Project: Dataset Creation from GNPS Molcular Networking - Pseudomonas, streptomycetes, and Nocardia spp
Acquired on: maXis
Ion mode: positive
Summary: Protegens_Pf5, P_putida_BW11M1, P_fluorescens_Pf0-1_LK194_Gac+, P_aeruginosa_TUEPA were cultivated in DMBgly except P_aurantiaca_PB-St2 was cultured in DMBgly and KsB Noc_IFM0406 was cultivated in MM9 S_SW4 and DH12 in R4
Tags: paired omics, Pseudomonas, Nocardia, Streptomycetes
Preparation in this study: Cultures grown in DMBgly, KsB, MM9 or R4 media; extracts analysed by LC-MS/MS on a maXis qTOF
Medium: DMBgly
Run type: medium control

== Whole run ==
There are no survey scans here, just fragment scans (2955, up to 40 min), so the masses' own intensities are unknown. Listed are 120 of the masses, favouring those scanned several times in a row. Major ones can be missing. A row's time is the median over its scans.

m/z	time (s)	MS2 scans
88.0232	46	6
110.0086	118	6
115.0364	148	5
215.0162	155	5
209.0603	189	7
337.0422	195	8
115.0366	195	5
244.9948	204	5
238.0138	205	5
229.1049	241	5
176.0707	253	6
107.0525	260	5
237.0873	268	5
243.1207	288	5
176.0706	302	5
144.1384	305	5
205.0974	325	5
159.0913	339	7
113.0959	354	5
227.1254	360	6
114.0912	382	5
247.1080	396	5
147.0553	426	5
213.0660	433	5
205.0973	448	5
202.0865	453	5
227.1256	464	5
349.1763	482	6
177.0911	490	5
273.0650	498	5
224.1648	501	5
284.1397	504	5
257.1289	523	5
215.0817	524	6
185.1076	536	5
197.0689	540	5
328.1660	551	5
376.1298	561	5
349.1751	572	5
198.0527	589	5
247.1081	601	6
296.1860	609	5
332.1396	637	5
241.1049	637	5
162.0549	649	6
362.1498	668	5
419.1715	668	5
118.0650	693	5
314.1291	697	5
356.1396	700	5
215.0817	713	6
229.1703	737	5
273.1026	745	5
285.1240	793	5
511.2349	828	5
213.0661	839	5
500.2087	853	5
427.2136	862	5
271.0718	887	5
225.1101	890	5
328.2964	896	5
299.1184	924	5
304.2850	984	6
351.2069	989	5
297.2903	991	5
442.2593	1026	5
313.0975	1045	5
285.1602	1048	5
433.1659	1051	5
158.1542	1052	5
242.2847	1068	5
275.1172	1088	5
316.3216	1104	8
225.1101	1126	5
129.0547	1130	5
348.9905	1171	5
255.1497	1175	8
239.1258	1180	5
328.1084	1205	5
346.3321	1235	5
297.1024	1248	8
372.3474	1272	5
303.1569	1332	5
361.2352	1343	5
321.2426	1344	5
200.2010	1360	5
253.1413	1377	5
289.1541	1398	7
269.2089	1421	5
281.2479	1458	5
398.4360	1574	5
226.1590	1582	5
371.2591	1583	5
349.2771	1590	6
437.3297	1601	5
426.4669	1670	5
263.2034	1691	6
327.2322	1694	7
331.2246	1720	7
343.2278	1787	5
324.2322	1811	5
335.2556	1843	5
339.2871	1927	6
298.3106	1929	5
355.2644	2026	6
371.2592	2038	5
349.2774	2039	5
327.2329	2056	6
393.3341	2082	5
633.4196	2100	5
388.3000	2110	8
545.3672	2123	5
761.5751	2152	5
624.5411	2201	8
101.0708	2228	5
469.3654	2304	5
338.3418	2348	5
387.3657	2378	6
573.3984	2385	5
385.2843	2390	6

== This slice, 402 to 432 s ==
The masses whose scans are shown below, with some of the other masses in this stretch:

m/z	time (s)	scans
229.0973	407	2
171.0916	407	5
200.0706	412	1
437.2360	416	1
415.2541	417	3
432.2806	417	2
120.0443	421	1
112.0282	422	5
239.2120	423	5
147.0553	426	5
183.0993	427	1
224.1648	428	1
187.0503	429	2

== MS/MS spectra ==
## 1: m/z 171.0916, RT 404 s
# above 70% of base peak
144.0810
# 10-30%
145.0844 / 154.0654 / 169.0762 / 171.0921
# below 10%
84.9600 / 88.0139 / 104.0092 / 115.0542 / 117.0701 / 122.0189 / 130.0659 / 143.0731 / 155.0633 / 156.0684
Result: Ion C11H11N2+, likely [M+H]+ of C11H10N2; structure open. Confidence 0.94.
Possible structures for C11H10N2 [M+H]+ (probability):
  6% 2,5-dihydro-1H-pyrido[4,3-b]indole, C1=Cc2[nH]c3ccccc3c2CN1
  5% 3,9-dihydro-2H-pyrido[3,4-b]indole, C1=c2[nH]c3ccccc3c2=CCN1
  89% none of these

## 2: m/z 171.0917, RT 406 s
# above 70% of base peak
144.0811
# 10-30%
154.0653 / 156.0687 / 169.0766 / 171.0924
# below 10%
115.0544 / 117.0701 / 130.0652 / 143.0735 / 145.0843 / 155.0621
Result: Fragments: 154.0653 C11H8N+, 144.0811 C10H10N+, 130.0652 C9H8N+, 117.0701 C9H9+. Ion C11H11N2+, likely [M+H]+ of C11H10N2; structure open. Confidence 0.95.
Possible structures for C11H10N2 [M+H]+ (probability):
  6% 2,5-dihydro-1H-pyrido[4,3-b]indole, C1=Cc2[nH]c3ccccc3c2CN1
  5% 3,9-dihydro-2H-pyrido[3,4-b]indole, C1=c2[nH]c3ccccc3c2=CCN1
  89% none of these

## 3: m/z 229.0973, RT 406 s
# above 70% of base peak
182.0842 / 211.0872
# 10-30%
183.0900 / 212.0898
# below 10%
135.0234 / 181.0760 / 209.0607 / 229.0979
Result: Ion C13H13N2O2+, likely [M+H]+ of C13H12N2O2; structure open. Confidence 0.97.
Possible structures for C13H12N2O2 [M+H]+ (probability):
  48% 1-(9H-pyrido[3,4-b]indol-1-yl)ethane-1,2-diol, OCC(O)c1nccc2c1[nH]c1ccccc12
  6% [1-(hydroxymethyl)-9H-pyrido[3,4-b]indol-3-yl]methanol, OCc1cc2c([nH]c3ccccc32)c(CO)n1
  5% [6-(hydroxymethyl)-1H-benzo[f]benzimidazol-7-yl]methanol, OCc1cc2cc3nc[nH]c3cc2cc1CO
  41% none of these

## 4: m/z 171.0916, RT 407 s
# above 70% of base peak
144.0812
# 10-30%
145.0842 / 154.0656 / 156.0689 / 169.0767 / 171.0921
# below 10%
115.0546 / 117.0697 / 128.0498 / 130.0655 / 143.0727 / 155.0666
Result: Assigned ions: 154.0656 C11H8N+, 144.0812 C10H10N+, 117.0697 C9H9+. Ion C11H11N2+, likely [M+H]+ of C11H10N2; structure open. Confidence 0.95.
Possible structures for C11H10N2 [M+H]+ (probability):
  6% 2,5-dihydro-1H-pyrido[4,3-b]indole, C1=Cc2[nH]c3ccccc3c2CN1
  5% 3,9-dihydro-2H-pyrido[3,4-b]indole, C1=c2[nH]c3ccccc3c2=CCN1
  89% none of these

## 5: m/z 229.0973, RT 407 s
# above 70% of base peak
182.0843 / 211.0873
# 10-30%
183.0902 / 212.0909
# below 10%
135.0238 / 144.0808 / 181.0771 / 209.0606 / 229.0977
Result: Precursor loses H2O to 211.0873. Ion C13H13N2O2+, likely [M+H]+ of C13H12N2O2; structure open. A better scan would help confirm this. Confidence 0.85.
Possible structures for C13H12N2O2 [M+H]+ (probability):
  17% 2-(2-aminoanilino)benzoic acid, Nc1ccccc1Nc1ccccc1C(=O)O
  8% 1-(9H-pyrido[3,4-b]indol-1-yl)ethane-1,2-diol, OCC(O)c1nccc2c1[nH]c1ccccc12
  8% 9-amino-1,2-dihydroacridine-1,2-diol, Nc1c2c(nc3ccccc13)C=CC(O)C2O
  67% none of these

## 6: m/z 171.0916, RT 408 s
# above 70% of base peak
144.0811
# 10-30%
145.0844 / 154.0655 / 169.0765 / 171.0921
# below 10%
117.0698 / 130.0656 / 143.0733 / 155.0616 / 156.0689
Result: Ion C11H11N2+, likely [M+H]+ of C11H10N2; structure open. Confidence 0.95.
Possible structures for C11H10N2 [M+H]+ (probability):
  6% 2,5-dihydro-1H-pyrido[4,3-b]indole, C1=Cc2[nH]c3ccccc3c2CN1
  5% 3,9-dihydro-2H-pyrido[3,4-b]indole, C1=c2[nH]c3ccccc3c2=CCN1
  89% none of these

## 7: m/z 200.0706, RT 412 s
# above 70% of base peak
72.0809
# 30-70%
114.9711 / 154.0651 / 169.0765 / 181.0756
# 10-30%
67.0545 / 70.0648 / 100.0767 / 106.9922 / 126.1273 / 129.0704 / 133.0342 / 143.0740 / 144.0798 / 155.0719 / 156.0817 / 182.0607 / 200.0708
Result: Precursor loses H2O to 182.0607, CO2 to 156.0817, CH2O2 to 154.0651. Peaks explained: 156.0817 C11H10N+, 154.0651 C11H8N+, 129.0704 C10H9+. Composition C12H10NO2+; not identified further.

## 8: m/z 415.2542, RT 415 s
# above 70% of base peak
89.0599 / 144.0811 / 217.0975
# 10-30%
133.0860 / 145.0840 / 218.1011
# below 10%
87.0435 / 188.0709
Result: Low-mass fragments fit 144.0811 C10H10N+, 133.0860 C6H13O3+, 89.0599 C4H9O2+.

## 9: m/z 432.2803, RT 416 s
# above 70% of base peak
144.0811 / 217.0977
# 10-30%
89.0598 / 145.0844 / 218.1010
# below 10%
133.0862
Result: Low-mass fragments fit 144.0811 C10H10N+, 133.0862 C6H13O3+, 89.0598 C4H9O2+.

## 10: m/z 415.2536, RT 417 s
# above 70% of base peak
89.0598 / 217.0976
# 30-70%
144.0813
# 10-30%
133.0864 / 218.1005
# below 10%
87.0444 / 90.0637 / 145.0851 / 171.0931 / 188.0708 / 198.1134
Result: Low-mass fragments fit 144.0813 C10H10N+, 133.0864 C6H13O3+, 89.0598 C4H9O2+, 87.0444 C4H7O2+.

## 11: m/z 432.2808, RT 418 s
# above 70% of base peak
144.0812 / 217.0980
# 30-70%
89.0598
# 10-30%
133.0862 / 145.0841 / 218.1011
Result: Tentative composition C18H42NO10+. This spectrum alone may not be enough to confirm it. Confidence 0.72.

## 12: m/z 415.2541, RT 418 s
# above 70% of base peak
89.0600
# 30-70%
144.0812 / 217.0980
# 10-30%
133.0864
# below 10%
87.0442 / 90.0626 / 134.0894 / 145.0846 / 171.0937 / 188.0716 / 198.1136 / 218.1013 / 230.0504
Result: Low-mass fragments fit 144.0812 C10H10N+, 133.0864 C6H13O3+, 89.0600 C4H9O2+.

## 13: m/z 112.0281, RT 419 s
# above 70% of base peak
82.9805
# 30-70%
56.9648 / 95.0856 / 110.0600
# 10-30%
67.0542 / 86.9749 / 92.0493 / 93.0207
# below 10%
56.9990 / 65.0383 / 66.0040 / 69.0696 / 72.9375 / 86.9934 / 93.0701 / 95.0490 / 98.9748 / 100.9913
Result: Not annotated.

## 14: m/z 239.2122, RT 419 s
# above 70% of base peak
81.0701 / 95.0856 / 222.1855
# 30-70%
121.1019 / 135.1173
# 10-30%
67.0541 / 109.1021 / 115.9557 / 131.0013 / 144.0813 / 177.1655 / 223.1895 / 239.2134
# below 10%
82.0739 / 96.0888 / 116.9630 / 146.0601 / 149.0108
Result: Precursor loses NH3 to 222.1855. Fragments: 222.1855 C14H24NO+, 95.0856 C7H11+, 81.0701 C6H9+. Ion C14H27N2O+, likely [M+H]+ of C14H26N2O; structure open. Confidence 0.80.

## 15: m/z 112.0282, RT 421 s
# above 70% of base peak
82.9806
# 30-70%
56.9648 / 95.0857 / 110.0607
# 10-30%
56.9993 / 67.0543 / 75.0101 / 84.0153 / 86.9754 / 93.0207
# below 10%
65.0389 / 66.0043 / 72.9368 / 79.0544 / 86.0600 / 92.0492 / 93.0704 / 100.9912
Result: Not annotated.

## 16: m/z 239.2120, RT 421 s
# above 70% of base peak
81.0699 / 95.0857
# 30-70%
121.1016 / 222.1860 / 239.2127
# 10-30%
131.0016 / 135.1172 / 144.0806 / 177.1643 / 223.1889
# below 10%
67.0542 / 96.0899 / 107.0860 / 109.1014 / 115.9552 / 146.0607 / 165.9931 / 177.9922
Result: Ion C14H27N2O+, likely [M+H]+ of C14H26N2O; structure open. Confidence 0.80.

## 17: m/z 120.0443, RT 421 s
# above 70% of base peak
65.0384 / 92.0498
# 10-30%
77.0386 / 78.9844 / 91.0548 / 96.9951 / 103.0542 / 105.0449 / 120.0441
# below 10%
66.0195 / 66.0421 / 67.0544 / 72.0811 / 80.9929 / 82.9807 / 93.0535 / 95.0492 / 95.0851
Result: Composition C7H6NO+; not identified further. Confidence 1.00.

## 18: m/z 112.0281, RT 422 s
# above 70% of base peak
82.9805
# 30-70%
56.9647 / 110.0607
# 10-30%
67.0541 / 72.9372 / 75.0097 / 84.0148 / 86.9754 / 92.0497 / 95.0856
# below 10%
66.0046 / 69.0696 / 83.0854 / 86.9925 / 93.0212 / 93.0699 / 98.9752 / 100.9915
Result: Not annotated.

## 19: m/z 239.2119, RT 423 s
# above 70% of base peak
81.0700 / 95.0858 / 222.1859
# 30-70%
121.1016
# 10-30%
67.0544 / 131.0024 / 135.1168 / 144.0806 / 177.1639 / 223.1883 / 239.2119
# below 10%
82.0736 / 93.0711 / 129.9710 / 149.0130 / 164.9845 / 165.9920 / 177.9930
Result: Precursor loses NH3 to 222.1859. Fragments: 222.1859 C14H24NO+, 121.1016 C9H13+, 95.0858 C7H11+, 81.0700 C6H9+. Ion C14H27N2O+, likely [M+H]+ of C14H26N2O; structure open. Confidence 0.80.

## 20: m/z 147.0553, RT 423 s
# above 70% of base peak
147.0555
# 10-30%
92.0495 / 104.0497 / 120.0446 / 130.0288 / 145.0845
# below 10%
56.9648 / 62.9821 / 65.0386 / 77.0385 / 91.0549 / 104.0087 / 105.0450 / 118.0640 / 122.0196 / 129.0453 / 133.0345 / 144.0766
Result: Ion C8H7N2O+, likely [M+H]+ of C8H6N2O; structure open. Confidence 0.98.

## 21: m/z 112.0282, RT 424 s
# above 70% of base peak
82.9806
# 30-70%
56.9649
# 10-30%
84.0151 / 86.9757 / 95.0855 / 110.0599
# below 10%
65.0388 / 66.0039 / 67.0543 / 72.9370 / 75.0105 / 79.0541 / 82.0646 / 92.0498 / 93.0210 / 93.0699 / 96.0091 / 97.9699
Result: No annotation.

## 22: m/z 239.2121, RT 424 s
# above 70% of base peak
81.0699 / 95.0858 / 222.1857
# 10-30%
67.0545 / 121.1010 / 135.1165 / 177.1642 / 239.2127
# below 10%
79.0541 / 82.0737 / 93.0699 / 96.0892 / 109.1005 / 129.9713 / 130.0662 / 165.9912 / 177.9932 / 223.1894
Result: Ion C14H27N2O+, likely [M+H]+ of C14H26N2O; structure open. Confidence 0.80.

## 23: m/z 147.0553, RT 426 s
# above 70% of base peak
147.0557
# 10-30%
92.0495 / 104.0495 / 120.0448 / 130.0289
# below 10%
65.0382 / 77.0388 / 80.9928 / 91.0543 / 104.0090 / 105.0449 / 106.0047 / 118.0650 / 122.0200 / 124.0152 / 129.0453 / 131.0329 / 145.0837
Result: Ion C8H7N2O+, likely [M+H]+ of C8H6N2O; structure open. Confidence 0.99.

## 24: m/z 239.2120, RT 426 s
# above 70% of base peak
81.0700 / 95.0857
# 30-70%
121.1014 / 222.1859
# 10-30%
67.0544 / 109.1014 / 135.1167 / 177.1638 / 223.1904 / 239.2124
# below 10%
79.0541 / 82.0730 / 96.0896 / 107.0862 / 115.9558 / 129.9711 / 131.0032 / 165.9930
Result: Fragments: 222.1859 C14H24NO+, 95.0857 C7H11+, 81.0700 C6H9+. Ion C14H27N2O+, likely [M+H]+ of C14H26N2O; structure open. Confidence 0.80.

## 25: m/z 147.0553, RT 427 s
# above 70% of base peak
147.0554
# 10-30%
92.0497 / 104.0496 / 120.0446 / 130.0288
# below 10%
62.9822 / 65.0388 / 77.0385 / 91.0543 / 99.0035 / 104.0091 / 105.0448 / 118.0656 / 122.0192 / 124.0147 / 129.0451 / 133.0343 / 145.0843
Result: Ion C8H7N2O+, likely [M+H]+ of C8H6N2O; structure open. Confidence 0.99.

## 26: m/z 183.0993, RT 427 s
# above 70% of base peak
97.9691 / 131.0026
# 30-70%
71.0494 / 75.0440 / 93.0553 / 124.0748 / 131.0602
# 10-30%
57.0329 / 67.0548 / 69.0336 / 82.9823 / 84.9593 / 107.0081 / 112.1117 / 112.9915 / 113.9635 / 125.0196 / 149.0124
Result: Low-mass fragments fit 93.0553 C3H9O3+, 75.0440 C3H7O2+, 71.0494 C4H7O+, 57.0329 C3H5O+.

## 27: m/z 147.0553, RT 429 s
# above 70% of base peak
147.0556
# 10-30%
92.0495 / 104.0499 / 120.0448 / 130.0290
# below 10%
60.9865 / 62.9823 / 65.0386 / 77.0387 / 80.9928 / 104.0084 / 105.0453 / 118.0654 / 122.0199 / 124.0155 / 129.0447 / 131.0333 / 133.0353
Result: Ion C8H7N2O+, likely [M+H]+ of C8H6N2O; structure open. Confidence 0.99.

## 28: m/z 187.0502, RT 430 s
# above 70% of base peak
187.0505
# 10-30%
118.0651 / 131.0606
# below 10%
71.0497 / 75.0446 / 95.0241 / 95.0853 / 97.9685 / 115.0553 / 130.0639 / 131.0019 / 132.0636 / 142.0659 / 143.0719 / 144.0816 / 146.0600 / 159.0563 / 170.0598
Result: Precursor loses CO to 159.0563. Assigned ions: 159.0563 C9H7N2O+, 131.0606 C8H7N2+, 95.0241 C4H3N2O+. Tentative composition C10H7N2O2+. Confidence 0.76.

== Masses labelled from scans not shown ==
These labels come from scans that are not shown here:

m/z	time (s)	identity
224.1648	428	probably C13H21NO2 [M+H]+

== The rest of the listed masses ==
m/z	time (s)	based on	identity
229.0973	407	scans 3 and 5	probably C13H12N2O2 [M+H]+
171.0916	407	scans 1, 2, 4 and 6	probably C11H10N2 [M+H]+
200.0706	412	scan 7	probably C12H10NO2+
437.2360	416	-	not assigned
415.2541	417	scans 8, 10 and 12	not assigned
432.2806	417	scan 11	tentatively C18H42NO10+
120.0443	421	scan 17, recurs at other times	C7H6NO+ (perhaps background, or a peak's tail)
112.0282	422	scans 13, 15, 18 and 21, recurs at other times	not assigned (perhaps background, or a peak's tail)
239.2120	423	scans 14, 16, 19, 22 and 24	probably C14H26N2O [M+H]+
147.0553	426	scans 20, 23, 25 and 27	probably C8H6N2O [M+H]+
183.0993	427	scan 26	not assigned
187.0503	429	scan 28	tentatively C10H7N2O2+